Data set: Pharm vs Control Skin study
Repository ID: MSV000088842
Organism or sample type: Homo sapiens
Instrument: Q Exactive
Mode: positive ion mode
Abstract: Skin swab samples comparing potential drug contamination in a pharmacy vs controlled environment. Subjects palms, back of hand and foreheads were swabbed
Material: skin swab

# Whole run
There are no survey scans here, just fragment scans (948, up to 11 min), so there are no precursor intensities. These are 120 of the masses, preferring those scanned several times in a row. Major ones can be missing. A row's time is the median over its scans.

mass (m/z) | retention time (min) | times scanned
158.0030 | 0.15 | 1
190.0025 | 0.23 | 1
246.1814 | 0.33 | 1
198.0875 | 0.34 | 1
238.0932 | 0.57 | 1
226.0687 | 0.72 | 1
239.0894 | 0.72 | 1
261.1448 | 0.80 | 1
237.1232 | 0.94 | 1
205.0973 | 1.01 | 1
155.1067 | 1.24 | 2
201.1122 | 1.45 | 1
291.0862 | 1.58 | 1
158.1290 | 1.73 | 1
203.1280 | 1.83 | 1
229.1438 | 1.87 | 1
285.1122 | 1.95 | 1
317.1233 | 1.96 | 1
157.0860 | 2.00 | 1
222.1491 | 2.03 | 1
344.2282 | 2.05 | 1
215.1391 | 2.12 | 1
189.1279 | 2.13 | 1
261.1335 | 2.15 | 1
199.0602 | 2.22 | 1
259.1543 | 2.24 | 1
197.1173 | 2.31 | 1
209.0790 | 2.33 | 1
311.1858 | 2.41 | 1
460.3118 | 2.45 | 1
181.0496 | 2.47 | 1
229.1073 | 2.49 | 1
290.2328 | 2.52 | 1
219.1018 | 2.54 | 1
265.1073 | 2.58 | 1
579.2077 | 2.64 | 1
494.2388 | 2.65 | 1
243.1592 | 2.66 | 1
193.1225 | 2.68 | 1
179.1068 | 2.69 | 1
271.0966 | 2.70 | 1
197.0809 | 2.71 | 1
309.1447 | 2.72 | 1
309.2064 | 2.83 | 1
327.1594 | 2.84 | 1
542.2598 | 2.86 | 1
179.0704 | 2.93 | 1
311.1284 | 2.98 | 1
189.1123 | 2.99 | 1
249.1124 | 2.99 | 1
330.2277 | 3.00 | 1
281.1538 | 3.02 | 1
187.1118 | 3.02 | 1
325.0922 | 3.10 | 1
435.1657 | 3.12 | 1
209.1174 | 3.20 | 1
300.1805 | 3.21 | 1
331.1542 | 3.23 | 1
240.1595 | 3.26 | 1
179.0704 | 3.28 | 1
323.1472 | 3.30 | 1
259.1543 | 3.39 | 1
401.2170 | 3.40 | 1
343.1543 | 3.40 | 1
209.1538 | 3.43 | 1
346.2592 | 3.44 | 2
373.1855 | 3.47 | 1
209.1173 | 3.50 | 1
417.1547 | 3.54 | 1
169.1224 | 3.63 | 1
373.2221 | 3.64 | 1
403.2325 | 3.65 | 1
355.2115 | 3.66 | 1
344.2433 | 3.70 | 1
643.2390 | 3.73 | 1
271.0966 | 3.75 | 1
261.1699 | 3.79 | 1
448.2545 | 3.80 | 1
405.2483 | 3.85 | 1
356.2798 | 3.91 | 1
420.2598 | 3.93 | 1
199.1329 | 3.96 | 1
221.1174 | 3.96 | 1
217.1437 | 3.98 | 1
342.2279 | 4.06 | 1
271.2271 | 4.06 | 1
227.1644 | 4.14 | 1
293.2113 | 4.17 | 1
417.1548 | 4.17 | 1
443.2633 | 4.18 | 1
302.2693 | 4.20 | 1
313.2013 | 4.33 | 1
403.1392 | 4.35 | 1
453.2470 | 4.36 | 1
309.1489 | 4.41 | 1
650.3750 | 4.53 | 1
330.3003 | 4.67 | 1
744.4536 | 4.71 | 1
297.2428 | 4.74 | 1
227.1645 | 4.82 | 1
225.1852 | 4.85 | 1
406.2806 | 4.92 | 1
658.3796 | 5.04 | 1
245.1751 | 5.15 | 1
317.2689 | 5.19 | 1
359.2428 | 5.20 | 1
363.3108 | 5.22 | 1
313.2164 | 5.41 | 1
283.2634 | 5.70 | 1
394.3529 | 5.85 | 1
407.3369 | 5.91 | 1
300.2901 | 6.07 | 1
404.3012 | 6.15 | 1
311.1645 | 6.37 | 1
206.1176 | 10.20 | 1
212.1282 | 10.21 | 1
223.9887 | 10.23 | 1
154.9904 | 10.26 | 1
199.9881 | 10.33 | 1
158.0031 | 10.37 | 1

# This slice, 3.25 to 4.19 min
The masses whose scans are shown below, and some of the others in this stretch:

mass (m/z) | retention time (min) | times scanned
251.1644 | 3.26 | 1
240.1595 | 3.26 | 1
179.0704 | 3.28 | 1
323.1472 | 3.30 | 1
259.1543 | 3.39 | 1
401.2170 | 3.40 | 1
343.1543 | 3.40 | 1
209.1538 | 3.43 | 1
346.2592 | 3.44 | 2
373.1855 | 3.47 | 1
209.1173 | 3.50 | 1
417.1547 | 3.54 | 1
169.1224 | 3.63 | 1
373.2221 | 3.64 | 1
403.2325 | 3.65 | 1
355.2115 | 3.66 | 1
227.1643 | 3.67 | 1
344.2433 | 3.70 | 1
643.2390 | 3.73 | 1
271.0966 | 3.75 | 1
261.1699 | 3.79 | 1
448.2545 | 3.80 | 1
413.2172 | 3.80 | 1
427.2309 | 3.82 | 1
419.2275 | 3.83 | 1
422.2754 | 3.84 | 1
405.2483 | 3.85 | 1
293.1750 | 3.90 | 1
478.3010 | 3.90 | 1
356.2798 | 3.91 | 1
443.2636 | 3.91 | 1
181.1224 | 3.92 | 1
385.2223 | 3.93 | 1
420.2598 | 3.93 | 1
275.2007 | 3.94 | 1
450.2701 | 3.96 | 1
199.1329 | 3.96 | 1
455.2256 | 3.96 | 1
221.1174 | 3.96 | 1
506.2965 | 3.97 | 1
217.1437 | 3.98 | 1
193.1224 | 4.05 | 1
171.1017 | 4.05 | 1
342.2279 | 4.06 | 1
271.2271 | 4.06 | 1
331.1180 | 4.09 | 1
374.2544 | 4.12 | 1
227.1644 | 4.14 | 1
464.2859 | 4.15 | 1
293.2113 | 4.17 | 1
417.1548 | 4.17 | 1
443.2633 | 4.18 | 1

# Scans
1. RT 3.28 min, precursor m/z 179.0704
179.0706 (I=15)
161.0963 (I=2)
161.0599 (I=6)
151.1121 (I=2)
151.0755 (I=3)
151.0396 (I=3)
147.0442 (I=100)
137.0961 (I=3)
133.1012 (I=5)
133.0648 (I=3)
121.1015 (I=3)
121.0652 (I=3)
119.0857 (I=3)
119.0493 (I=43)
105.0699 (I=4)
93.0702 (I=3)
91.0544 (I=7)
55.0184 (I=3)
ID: Tentatively Methyl 4-hydroxycinnamate, COC(=O)C=Cc1ccc(O)cc1 or a related isomer (C10H10O3, [M+H]+). Estimated probability 0.53.
Fragment ions: 179.0706: C10H11O3+ precursor; 161.0599: C10H9O2+ loss of H2O; 147.0442: C9H7O2+ loss of CH4O; 119.0493: C8H7O+ loss of C2H4O2; 105.0699: C8H9+ loss of C2H2O3; 91.0544: C7H7+ loss of C3H4O3
Chance of each structure for C10H10O3 [M+H]+: 0.39 Methyl 4-hydroxycinnamate, COC(=O)C=Cc1ccc(O)cc1; 0.07 Coniferyl aldehyde, COc1cc(C=CC=O)ccc1O; 0.54 other

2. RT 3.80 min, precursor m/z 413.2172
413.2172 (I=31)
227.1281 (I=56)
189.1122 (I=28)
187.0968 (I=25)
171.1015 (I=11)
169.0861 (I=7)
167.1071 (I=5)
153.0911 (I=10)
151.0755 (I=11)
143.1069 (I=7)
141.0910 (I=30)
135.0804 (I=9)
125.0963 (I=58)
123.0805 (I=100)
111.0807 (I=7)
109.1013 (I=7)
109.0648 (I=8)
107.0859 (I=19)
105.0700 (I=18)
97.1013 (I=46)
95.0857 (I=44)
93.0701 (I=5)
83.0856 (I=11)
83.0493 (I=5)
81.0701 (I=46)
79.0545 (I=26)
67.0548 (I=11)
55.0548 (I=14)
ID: Ion formula probably C21H33O8+. This ion alone may not settle the call. Estimated probability 0.77.
Fragment ions: 413.2172: C21H33O8+ precursor; 227.1281: C12H19O4+; 189.1122: C9H17O4+; 187.0968: C9H15O4+; 171.1015: C9H15O3+; 169.0861: C9H13O3+; 167.1071: C10H15O2+; 153.0911: C9H13O2+; 151.0755: C9H11O2+; 143.1069: C8H15O2+; 141.0910: C8H13O2+; 135.0804: C9H11O+; 125.0963: C8H13O+; 111.0807: C7H11O+; 109.1013: C8H13+; 109.0648: C7H9O+; 107.0859: C8H11+; 105.0700: C8H9+; 97.1013: C7H13+; 95.0857: C7H11+; 93.0701: C7H9+; 83.0856: C6H11+; 83.0493: C5H7O+; 81.0701: C6H9+; 79.0545: C6H7+; 67.0548: C5H7+; 55.0548: C4H7+

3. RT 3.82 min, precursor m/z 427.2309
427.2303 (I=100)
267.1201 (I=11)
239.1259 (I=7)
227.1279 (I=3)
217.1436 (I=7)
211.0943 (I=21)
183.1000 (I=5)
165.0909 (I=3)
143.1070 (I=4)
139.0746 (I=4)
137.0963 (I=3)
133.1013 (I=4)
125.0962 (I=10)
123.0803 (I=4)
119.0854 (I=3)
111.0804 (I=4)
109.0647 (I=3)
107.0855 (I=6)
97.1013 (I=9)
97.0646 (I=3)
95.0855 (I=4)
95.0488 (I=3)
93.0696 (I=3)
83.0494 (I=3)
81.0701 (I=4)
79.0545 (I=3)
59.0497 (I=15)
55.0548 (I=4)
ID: Ion formula probably C20H36NaO8+.
Fragment ions: 427.2303: C20H36NaO8+ precursor; 267.1201: C12H20NaO5+; 239.1259: C11H20NaO4+; 227.1279: C12H19O4+; 217.1436: C11H21O4+; 211.0943: C9H16NaO4+; 183.1000: C8H16NaO3+; 165.0909: C10H13O2+; 143.1070: C8H15O2+; 139.0746: C8H11O2+; 137.0963: C9H13O+; 133.1013: C10H13+; 125.0962: C8H13O+; 119.0854: C9H11+; 111.0804: C7H11O+; 109.0647: C7H9O+; 107.0855: C8H11+; 97.1013: C7H13+; 97.0646: C6H9O+; 95.0855: C7H11+; 95.0488: C6H7O+; 93.0696: C7H9+; 83.0494: C5H7O+; 81.0701: C6H9+; 79.0545: C6H7+; 59.0497: C3H7O+; 55.0548: C4H7+

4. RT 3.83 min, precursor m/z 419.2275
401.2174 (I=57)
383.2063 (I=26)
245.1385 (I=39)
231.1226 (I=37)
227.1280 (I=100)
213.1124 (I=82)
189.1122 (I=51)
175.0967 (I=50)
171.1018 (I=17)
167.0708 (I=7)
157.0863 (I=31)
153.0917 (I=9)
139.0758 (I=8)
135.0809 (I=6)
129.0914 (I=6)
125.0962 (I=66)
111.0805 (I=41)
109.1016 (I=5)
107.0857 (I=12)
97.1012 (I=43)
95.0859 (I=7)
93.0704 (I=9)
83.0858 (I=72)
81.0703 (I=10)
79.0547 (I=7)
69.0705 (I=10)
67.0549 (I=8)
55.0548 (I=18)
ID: Ion formula probably C20H35O9+.
Fragment ions: 401.2174: C20H33O8+ loss of H2O; 383.2063: C20H31O7+ loss of 2 H2O; 245.1385: C12H21O5+; 231.1226: C11H19O5+; 227.1280: C12H19O4+; 213.1124: C11H17O4+; 189.1122: C9H17O4+; 175.0967: C8H15O4+; 171.1018: C9H15O3+; 167.0708: C9H11O3+; 157.0863: C8H13O3+; 153.0917: C9H13O2+; 139.0758: C8H11O2+; 135.0809: C9H11O+; 129.0914: C7H13O2+; 125.0962: C8H13O+; 111.0805: C7H11O+; 109.1016: C8H13+; 107.0857: C8H11+; 97.1012: C7H13+; 95.0859: C7H11+; 93.0704: C7H9+; 83.0858: C6H11+; 81.0703: C6H9+; 79.0547: C6H7+; 69.0705: C5H9+; 67.0549: C5H7+; 55.0548: C4H7+

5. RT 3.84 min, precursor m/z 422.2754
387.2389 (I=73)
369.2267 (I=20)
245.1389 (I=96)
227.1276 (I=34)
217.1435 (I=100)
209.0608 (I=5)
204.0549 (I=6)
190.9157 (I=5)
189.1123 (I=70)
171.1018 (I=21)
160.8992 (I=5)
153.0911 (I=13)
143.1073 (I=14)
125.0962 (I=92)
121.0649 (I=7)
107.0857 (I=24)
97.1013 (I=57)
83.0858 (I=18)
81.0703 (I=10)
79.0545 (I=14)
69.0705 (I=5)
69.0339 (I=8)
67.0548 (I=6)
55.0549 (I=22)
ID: Ion formula probably C20H40NO8+.
Fragment ions: 387.2389: C20H35O7+ loss of H2O + NH3; 369.2267: C20H33O6+ loss of 2 H2O + NH3; 245.1389: C12H21O5+; 227.1276: C12H19O4+; 217.1435: C11H21O4+; 189.1123: C9H17O4+; 171.1018: C9H15O3+; 153.0911: C9H13O2+; 143.1073: C8H15O2+; 125.0962: C8H13O+; 121.0649: C8H9O+; 107.0857: C8H11+; 97.1013: C7H13+; 83.0858: C6H11+; 81.0703: C6H9+; 79.0545: C6H7+; 69.0705: C5H9+; 69.0339: C4H5O+; 67.0548: C5H7+; 55.0549: C4H7+

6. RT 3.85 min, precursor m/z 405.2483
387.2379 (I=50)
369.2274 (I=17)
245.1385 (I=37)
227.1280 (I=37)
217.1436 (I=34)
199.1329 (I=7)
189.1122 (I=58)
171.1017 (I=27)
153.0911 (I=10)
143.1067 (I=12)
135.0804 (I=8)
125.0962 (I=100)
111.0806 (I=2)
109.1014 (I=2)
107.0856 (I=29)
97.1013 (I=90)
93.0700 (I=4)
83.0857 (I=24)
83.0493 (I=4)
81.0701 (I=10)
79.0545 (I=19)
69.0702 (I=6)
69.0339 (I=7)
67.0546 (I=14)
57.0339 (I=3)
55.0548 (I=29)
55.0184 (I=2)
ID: Ion formula probably C20H37O8+.
Fragment ions: 387.2379: C20H35O7+ loss of H2O; 369.2274: C20H33O6+ loss of 2 H2O; 245.1385: C12H21O5+; 227.1280: C12H19O4+; 217.1436: C11H21O4+; 199.1329: C11H19O3+; 189.1122: C9H17O4+; 171.1017: C9H15O3+; 153.0911: C9H13O2+; 143.1067: C8H15O2+; 135.0804: C9H11O+; 125.0962: C8H13O+; 107.0856: C8H11+; 97.1013: C7H13+; 83.0857: C6H11+; 81.0701: C6H9+; 79.0545: C6H7+; 69.0702: C5H9+; 69.0339: C4H5O+; 67.0546: C5H7+; 55.0548: C4H7+

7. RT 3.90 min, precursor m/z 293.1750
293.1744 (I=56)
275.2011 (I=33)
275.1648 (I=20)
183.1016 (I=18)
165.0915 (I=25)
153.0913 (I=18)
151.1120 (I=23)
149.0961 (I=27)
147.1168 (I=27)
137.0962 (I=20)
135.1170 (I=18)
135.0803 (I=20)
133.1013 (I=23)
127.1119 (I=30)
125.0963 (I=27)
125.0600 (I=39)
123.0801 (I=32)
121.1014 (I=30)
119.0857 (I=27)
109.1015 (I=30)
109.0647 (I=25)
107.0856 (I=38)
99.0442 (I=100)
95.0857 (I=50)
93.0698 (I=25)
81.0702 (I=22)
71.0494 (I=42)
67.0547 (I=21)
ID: Ion formula C17H25O4+; adduct and structure open. A better scan would help confirm this. Estimated probability 0.97.
Fragment ions: 293.1744: C17H25O4+ precursor; 275.1648: C17H23O3+ loss of H2O; 183.1016: C10H15O3+; 165.0915: C10H13O2+; 153.0913: C9H13O2+; 151.1120: C10H15O+; 149.0961: C10H13O+; 147.1168: C11H15+; 137.0962: C9H13O+; 135.1170: C10H15+; 135.0803: C9H11O+; 133.1013: C10H13+; 127.1119: C8H15O+; 125.0963: C8H13O+; 125.0600: C7H9O2+; 121.1014: C9H13+; 119.0857: C9H11+; 109.1015: C8H13+; 109.0647: C7H9O+; 107.0856: C8H11+; 99.0442: C5H7O2+; 95.0857: C7H11+; 93.0698: C7H9+; 81.0702: C6H9+; 71.0494: C4H7O+; 67.0547: C5H7+

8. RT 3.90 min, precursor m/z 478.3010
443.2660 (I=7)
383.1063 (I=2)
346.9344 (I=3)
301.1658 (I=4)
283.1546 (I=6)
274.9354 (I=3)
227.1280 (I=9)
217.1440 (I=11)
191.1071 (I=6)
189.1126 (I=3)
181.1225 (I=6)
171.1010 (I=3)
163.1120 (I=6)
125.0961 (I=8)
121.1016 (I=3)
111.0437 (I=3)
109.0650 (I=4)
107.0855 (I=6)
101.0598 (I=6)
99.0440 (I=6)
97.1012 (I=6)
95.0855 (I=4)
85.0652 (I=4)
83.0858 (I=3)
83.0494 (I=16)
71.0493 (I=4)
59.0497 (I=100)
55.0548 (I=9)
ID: C23H44NO9+; most likely C23H40O9 as [M+NH4]+. No structure assigned. Estimated probability 0.83.
Fragment ions: 227.1280: C12H19O4+; 217.1440: C11H21O4+; 191.1071: C12H15O2+; 181.1225: C11H17O2+; 163.1120: C11H15O+; 125.0961: C8H13O+; 109.0650: C7H9O+; 107.0855: C8H11+; 101.0598: C5H9O2+; 99.0440: C5H7O2+; 97.1012: C7H13+; 83.0494: C5H7O+; 59.0497: C3H7O+; 55.0548: C4H7+

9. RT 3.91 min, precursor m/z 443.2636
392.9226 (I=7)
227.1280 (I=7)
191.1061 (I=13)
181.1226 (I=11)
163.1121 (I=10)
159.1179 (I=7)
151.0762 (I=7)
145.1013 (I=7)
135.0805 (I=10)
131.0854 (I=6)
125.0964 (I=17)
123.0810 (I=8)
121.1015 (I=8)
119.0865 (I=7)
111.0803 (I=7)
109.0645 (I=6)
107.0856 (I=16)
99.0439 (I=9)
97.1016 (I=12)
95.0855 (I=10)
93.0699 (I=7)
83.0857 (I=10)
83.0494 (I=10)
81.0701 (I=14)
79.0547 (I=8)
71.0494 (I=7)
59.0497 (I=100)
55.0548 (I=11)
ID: Comes out with scan 8, and together they fit one molecule, C23H40O9, as [M+NH4]+ there and [M+H-H2O]+ here. Without that clue: By mass alone: 163.1121 C11H15O+, 145.1013 C11H13+, 135.0805 C9H11O+, 131.0854 C10H11+, 125.0964 C8H13O+, 121.1015 C9H13+, 111.0803 C7H11O+, 109.0645 C7H9O+, 107.0856 C8H11+, 99.0439 C5H7O2+, 97.1016 C7H13+, 95.0855 C7H11+, 93.0699 C7H9+, 83.0857 C6H11+, 83.0494 C5H7O+, 81.0701 C6H9+, 79.0547 C6H7+, 71.0494 C4H7O+, 59.0497 C3H7O+. Ranked ion formulas (unconfirmed): C23H39O8+, score 0.32. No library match. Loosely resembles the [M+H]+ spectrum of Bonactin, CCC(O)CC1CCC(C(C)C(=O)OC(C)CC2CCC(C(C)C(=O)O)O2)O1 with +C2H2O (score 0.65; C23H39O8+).

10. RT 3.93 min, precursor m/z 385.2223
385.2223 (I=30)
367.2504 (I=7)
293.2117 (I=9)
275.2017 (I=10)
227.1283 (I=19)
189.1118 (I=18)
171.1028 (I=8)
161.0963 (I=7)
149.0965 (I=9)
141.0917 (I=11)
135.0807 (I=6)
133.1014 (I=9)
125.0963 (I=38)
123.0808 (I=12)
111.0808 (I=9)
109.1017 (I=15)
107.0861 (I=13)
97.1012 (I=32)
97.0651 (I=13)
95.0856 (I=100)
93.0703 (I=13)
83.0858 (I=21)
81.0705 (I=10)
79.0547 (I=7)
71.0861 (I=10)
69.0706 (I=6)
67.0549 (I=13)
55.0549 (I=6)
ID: C20H33O7+; most likely C20H32O7 as [M+H]+. No structure assigned. A better scan would help confirm this. Estimated probability 0.71.
Fragment ions: 385.2223: C20H33O7+ precursor; 293.2117: C18H29O3+ loss of C2H4O4; 275.2017: C18H27O2+; 227.1283: C12H19O4+; 189.1118: C9H17O4+; 171.1028: C9H15O3+; 161.0963: C11H13O+; 149.0965: C10H13O+; 141.0917: C8H13O2+; 135.0807: C9H11O+; 133.1014: C10H13+; 125.0963: C8H13O+; 111.0808: C7H11O+; 109.1017: C8H13+; 107.0861: C8H11+; 97.1012: C7H13+; 97.0651: C6H9O+; 95.0856: C7H11+; 93.0703: C7H9+; 83.0858: C6H11+; 81.0705: C6H9+; 79.0547: C6H7+; 71.0861: C5H11+; 69.0706: C5H9+; 67.0549: C5H7+; 55.0549: C4H7+

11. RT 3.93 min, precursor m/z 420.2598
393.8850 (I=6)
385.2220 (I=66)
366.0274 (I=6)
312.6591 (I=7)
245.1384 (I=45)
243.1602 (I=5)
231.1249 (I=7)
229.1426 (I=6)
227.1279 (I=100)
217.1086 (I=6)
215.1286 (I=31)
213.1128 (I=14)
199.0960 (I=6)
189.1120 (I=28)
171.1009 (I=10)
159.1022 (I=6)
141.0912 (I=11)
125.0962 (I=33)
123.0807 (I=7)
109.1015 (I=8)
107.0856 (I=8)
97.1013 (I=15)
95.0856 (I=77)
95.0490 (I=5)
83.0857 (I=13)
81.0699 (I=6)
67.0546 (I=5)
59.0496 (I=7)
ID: Ion formula probably C20H38NO8+.
Fragment ions: 385.2220: C20H33O7+ loss of H2O + NH3; 245.1384: C12H21O5+; 243.1602: C13H23O4+; 227.1279: C12H19O4+; 215.1286: C11H19O4+; 213.1128: C11H17O4+; 199.0960: C10H15O4+; 189.1120: C9H17O4+; 171.1009: C9H15O3+; 159.1022: C8H15O3+; 141.0912: C8H13O2+; 125.0962: C8H13O+; 109.1015: C8H13+; 107.0856: C8H11+; 97.1013: C7H13+; 95.0856: C7H11+; 95.0490: C6H7O+; 83.0857: C6H11+; 81.0699: C6H9+; 67.0546: C5H7+; 59.0496: C3H7O+

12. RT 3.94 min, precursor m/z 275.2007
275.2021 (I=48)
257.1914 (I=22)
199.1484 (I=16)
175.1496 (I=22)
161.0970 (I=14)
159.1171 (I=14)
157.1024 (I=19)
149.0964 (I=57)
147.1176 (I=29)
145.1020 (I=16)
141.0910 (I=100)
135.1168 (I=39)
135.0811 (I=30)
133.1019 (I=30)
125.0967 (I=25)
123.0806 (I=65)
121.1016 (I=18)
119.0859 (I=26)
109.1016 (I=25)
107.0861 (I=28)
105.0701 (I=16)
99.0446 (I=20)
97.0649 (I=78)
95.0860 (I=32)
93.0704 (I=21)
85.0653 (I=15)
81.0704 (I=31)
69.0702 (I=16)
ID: Ion formula C18H27O2+; adduct and structure open. Estimated probability 1.00.
Fragment ions: 275.2021: C18H27O2+ precursor; 199.1484: C15H19+ loss of C3H8O2; 161.0970: C11H13O+; 159.1171: C12H15+; 149.0964: C10H13O+; 147.1176: C11H15+; 145.1020: C11H13+; 141.0910: C8H13O2+; 135.1168: C10H15+; 135.0811: C9H11O+; 133.1019: C10H13+; 125.0967: C8H13O+; 121.1016: C9H13+; 119.0859: C9H11+; 109.1016: C8H13+; 107.0861: C8H11+; 105.0701: C8H9+; 99.0446: C5H7O2+; 97.0649: C6H9O+; 95.0860: C7H11+; 93.0704: C7H9+; 85.0653: C5H9O+; 81.0704: C6H9+; 69.0702: C5H9+

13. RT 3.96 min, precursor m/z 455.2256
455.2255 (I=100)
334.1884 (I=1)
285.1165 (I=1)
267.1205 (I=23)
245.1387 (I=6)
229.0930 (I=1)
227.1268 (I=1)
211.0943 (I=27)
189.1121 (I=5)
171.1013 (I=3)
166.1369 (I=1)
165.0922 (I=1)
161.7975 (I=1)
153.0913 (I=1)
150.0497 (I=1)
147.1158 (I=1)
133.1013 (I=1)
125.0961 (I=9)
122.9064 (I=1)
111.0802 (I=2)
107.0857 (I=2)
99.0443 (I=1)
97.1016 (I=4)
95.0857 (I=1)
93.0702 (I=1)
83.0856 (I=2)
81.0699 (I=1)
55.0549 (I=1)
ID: Ion formula probably C21H36NaO9+.
Fragment ions: 455.2255: C21H36NaO9+ precursor; 267.1205: C12H20NaO5+; 245.1387: C12H21O5+; 229.0930: C7H17O8+; 211.0943: C9H16NaO4+; 189.1121: C9H17O4+; 171.1013: C9H15O3+; 133.1013: C10H13+; 125.0961: C8H13O+; 111.0802: C7H11O+; 107.0857: C8H11+; 97.1016: C7H13+; 93.0702: C7H9+; 83.0856: C6H11+; 55.0549: C4H7+

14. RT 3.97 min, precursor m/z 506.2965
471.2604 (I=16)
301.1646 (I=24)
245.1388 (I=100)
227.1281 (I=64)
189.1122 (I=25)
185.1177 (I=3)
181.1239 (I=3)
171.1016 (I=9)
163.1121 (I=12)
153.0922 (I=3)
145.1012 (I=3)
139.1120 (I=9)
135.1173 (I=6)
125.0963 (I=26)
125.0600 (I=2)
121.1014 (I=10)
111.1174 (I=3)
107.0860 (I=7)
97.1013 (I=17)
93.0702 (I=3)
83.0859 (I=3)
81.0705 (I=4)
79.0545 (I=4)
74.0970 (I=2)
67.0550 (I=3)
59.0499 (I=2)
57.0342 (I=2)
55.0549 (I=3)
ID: Ion formula probably C24H44NO10+. Estimated probability 0.88.
Fragment ions: 471.2604: C24H39O9+ loss of H2O + NH3; 301.1646: C15H25O6+; 245.1388: C12H21O5+; 227.1281: C12H19O4+; 189.1122: C9H17O4+; 171.1016: C9H15O3+; 163.1121: C11H15O+; 139.1120: C9H15O+; 135.1173: C10H15+; 125.0963: C8H13O+; 121.1014: C9H13+; 107.0860: C8H11+; 97.1013: C7H13+

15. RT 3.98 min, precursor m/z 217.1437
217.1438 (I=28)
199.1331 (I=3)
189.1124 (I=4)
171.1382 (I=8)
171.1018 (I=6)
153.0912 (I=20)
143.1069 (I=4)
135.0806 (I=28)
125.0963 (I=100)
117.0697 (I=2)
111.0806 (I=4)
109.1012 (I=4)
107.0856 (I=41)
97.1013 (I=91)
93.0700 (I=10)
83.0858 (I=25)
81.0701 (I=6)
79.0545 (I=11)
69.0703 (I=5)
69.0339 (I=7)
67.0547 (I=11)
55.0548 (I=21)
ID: Tentatively azelaic acid monoethyl ester, CCOC(=O)CCCCCCCC(=O)O or a related isomer (C11H20O4, [M+H]+). Estimated probability 0.51.
Fragment ions: 217.1438: C11H21O4+ precursor; 189.1124: C9H17O4+ loss of C2H4; 171.1382: C10H19O2+ loss of CH2O2; 171.1018: C9H15O3+ loss of C2H6O; 153.0912: C9H13O2+; 135.0806: C9H11O+; 125.0963: C8H13O+ loss of C3H8O3; 107.0856: C8H11+; 97.1013: C7H13+; 93.0700: C7H9+; 83.0858: C6H11+; 81.0701: C6H9+; 79.0545: C6H7+; 69.0703: C5H9+; 69.0339: C4H5O+; 67.0547: C5H7+; 55.0548: C4H7+
Chance of each structure for C11H20O4 [M+H]+: 0.47 azelaic acid monoethyl ester, CCOC(=O)CCCCCCCC(=O)O; 0.03 Undecanedioic acid, O=C(O)CCCCCCCCCC(=O)O; 0.50 other

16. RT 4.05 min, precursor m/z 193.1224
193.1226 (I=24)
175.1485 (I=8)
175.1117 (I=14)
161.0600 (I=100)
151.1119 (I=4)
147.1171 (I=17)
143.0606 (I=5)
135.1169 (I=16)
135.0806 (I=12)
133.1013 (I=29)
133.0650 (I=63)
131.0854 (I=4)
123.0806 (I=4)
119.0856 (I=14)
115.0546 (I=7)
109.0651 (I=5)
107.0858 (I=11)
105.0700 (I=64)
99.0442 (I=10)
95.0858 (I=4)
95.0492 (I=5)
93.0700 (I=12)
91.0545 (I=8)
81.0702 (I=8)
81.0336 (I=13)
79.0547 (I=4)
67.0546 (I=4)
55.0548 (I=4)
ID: Ion formula C12H17O2+; adduct and structure open. Estimated probability 1.00.
Fragment ions: 193.1226: C12H17O2+ precursor; 175.1117: C12H15O+ loss of H2O; 151.1119: C10H15O+ loss of C2H2O; 147.1171: C11H15+ loss of CH2O2; 135.1169: C10H15+ loss of C2H2O2; 135.0806: C9H11O+ loss of C3H6O; 133.1013: C10H13+ loss of C2H4O2; 133.0650: C9H9O+ loss of C3H8O; 119.0856: C9H11+ loss of C3H6O2; 115.0546: C9H7+; 109.0651: C7H9O+ loss of C5H8O; 107.0858: C8H11+ loss of C4H6O2; 105.0700: C8H9+ loss of C4H8O2; 99.0442: C5H7O2+ loss of C7H10; 95.0492: C6H7O+ loss of C6H10O; 93.0700: C7H9+; 91.0545: C7H7+; 81.0702: C6H9+; 81.0336: C5H5O+; 79.0547: C6H7+; 55.0548: C4H7+

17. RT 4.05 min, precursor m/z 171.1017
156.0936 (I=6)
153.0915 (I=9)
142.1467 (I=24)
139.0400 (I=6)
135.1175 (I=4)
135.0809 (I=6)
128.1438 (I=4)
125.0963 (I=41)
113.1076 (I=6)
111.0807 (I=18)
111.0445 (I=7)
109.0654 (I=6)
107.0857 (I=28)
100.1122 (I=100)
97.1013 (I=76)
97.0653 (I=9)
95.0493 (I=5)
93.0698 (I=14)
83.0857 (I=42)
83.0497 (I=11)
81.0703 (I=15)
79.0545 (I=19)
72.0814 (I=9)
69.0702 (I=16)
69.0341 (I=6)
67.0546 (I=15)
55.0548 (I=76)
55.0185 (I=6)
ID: C9H15O3+; most likely C9H14O3 as [M+H]+. No structure assigned. Estimated probability 0.78.
Fragment ions: 153.0915: C9H13O2+ loss of H2O; 135.0809: C9H11O+ loss of 2 H2O; 125.0963: C8H13O+ loss of CH2O2; 111.0807: C7H11O+ loss of C2H4O2; 111.0445: C6H7O2+ loss of C3H8O; 109.0654: C7H9O+ loss of C2H6O2; 107.0857: C8H11+ loss of CH2O2 + H2O; 97.1013: C7H13+ loss of C2H2O3; 97.0653: C6H9O+ loss of C3H6O2; 95.0493: C6H7O+ loss of C3H8O2; 93.0698: C7H9+ loss of C2H6O3; 83.0857: C6H11+ loss of C3H4O3; 83.0497: C5H7O+ loss of C4H8O2; 81.0703: C6H9+ loss of C3H6O3; 79.0545: C6H7+ loss of C3H8O3; 69.0702: C5H9+; 69.0341: C4H5O+; 67.0546: C5H7+; 55.0548: C4H7+; 55.0185: C3H3O+

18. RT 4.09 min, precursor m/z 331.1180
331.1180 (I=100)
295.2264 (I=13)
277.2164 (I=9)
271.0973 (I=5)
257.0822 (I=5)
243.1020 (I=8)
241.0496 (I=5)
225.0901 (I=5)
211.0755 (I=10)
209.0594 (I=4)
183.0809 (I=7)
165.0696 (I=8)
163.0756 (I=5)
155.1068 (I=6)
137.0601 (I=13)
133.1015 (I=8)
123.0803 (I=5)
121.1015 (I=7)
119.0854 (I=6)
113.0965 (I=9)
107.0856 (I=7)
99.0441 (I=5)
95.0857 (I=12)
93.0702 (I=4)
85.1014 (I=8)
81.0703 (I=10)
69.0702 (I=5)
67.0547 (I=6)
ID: C18H19O6+; most likely C18H18O6 as [M+H]+. No structure assigned. Estimated probability 0.84.
Fragment ions: 331.1180: C18H19O6+ precursor; 271.0973: C16H15O4+ loss of C2H4O2; 243.1020: C15H15O3+ loss of C3H4O3; 241.0496: C14H9O4+ loss of C4H10O2; 211.0755: C14H11O2+; 209.0594: C14H9O2+; 183.0809: C13H11O+; 165.0696: C13H9+; 163.0756: C10H11O2+; 137.0601: C8H9O2+; 133.1015: C10H13+; 121.1015: C9H13+; 119.0854: C9H11+; 113.0965: C7H13O+; 107.0856: C8H11+; 99.0441: C5H7O2+; 95.0857: C7H11+; 93.0702: C7H9+; 85.1014: C6H13+; 81.0703: C6H9+; 69.0702: C5H9+; 67.0547: C5H7+

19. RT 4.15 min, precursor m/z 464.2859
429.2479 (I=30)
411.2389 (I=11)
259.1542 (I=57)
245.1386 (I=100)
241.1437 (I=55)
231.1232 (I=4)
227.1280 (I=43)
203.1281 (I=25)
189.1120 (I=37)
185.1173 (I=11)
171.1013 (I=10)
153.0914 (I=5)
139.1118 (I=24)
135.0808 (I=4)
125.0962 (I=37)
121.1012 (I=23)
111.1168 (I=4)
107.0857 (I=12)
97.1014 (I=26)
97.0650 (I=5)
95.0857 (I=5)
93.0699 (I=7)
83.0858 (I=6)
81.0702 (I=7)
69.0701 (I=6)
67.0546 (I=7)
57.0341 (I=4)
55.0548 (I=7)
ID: Ion formula probably C22H42NO9+.
Fragment ions: 429.2479: C22H37O8+ loss of H2O + NH3; 411.2389: C22H35O7+ loss of 2 H2O + NH3; 259.1542: C13H23O5+; 245.1386: C12H21O5+; 241.1437: C13H21O4+; 231.1232: C11H19O5+; 227.1280: C12H19O4+; 203.1281: C10H19O4+; 189.1120: C9H17O4+; 185.1173: C10H17O3+; 171.1013: C9H15O3+; 153.0914: C9H13O2+; 139.1118: C9H15O+; 125.0962: C8H13O+; 121.1012: C9H13+; 111.1168: C8H15+; 107.0857: C8H11+; 97.1014: C7H13+; 97.0650: C6H9O+; 95.0857: C7H11+; 93.0699: C7H9+; 83.0858: C6H11+; 81.0702: C6H9+; 69.0701: C5H9+; 67.0546: C5H7+; 57.0341: C3H5O+; 55.0548: C4H7+

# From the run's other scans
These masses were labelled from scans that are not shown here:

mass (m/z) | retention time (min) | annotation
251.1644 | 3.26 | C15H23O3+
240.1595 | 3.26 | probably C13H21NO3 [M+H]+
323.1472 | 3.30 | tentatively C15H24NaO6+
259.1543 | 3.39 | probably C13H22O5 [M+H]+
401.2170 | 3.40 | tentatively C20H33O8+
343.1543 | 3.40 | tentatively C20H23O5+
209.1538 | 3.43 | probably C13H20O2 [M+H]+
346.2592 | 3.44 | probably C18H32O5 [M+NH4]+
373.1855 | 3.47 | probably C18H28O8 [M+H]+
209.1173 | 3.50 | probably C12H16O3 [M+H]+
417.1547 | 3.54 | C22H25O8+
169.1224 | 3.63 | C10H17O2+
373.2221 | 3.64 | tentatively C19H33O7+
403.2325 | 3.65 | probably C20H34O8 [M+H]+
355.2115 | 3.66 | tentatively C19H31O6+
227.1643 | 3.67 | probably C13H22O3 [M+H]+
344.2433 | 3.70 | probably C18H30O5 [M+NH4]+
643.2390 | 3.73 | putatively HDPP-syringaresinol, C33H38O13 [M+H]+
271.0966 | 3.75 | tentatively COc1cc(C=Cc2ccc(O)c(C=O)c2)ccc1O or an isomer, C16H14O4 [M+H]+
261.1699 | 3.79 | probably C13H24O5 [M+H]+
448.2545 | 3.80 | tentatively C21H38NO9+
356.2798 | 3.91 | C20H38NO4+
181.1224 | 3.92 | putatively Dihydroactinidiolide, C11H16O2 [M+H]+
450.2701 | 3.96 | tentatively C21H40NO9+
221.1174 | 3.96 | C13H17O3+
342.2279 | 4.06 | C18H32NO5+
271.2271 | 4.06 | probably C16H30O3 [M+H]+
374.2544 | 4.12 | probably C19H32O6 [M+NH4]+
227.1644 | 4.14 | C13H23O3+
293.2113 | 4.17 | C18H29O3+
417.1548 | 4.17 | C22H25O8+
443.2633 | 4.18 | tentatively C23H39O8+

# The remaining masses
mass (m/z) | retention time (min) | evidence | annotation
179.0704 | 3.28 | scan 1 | tentatively Methyl 4-hydroxycinnamate or an isomer, C10H10O3 [M+H]+
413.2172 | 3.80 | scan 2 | tentatively C21H33O8+
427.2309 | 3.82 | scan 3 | tentatively C20H36NaO8+
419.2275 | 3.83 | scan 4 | tentatively C20H35O9+
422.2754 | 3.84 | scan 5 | tentatively C20H40NO8+
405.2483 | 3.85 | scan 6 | tentatively C20H37O8+
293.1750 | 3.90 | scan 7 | probably C17H25O4+
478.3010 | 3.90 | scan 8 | probably C23H40O9 [M+NH4]+
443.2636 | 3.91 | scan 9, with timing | probably [M+H-H2O]+ of the molecule that gives 478.3010 (C23H40O9)
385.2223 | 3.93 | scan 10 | probably C20H32O7 [M+H]+
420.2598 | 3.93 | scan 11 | tentatively C20H38NO8+
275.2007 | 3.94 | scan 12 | C18H27O2+
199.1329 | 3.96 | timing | probably [M+H-H2O]+ of the molecule that gives 217.1437 (tentatively azelaic acid monoethyl ester or an isomer)
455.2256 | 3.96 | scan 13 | tentatively C21H36NaO9+
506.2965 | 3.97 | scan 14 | tentatively C24H44NO10+
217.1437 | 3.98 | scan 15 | tentatively azelaic acid monoethyl ester or an isomer, C11H20O4 [M+H]+
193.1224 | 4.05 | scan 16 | C12H17O2+
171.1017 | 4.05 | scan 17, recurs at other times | probably C9H14O3 [M+H]+ (perhaps background, or a peak's tail)
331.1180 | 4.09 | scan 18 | probably C18H18O6 [M+H]+
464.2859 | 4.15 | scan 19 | tentatively C22H42NO9+

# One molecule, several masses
- At 3.90 min, 2 masses probably come from one molecule, C23H40O9: 478.3010 [M+NH4]+ and 443.2636 [M+H-H2O]+.
- At 3.98 min, 2 masses probably come from one molecule, tentatively azelaic acid monoethyl ester or an isomer (C11H20O4): 217.1437 [M+H]+ and 199.1329 [M+H-H2O]+.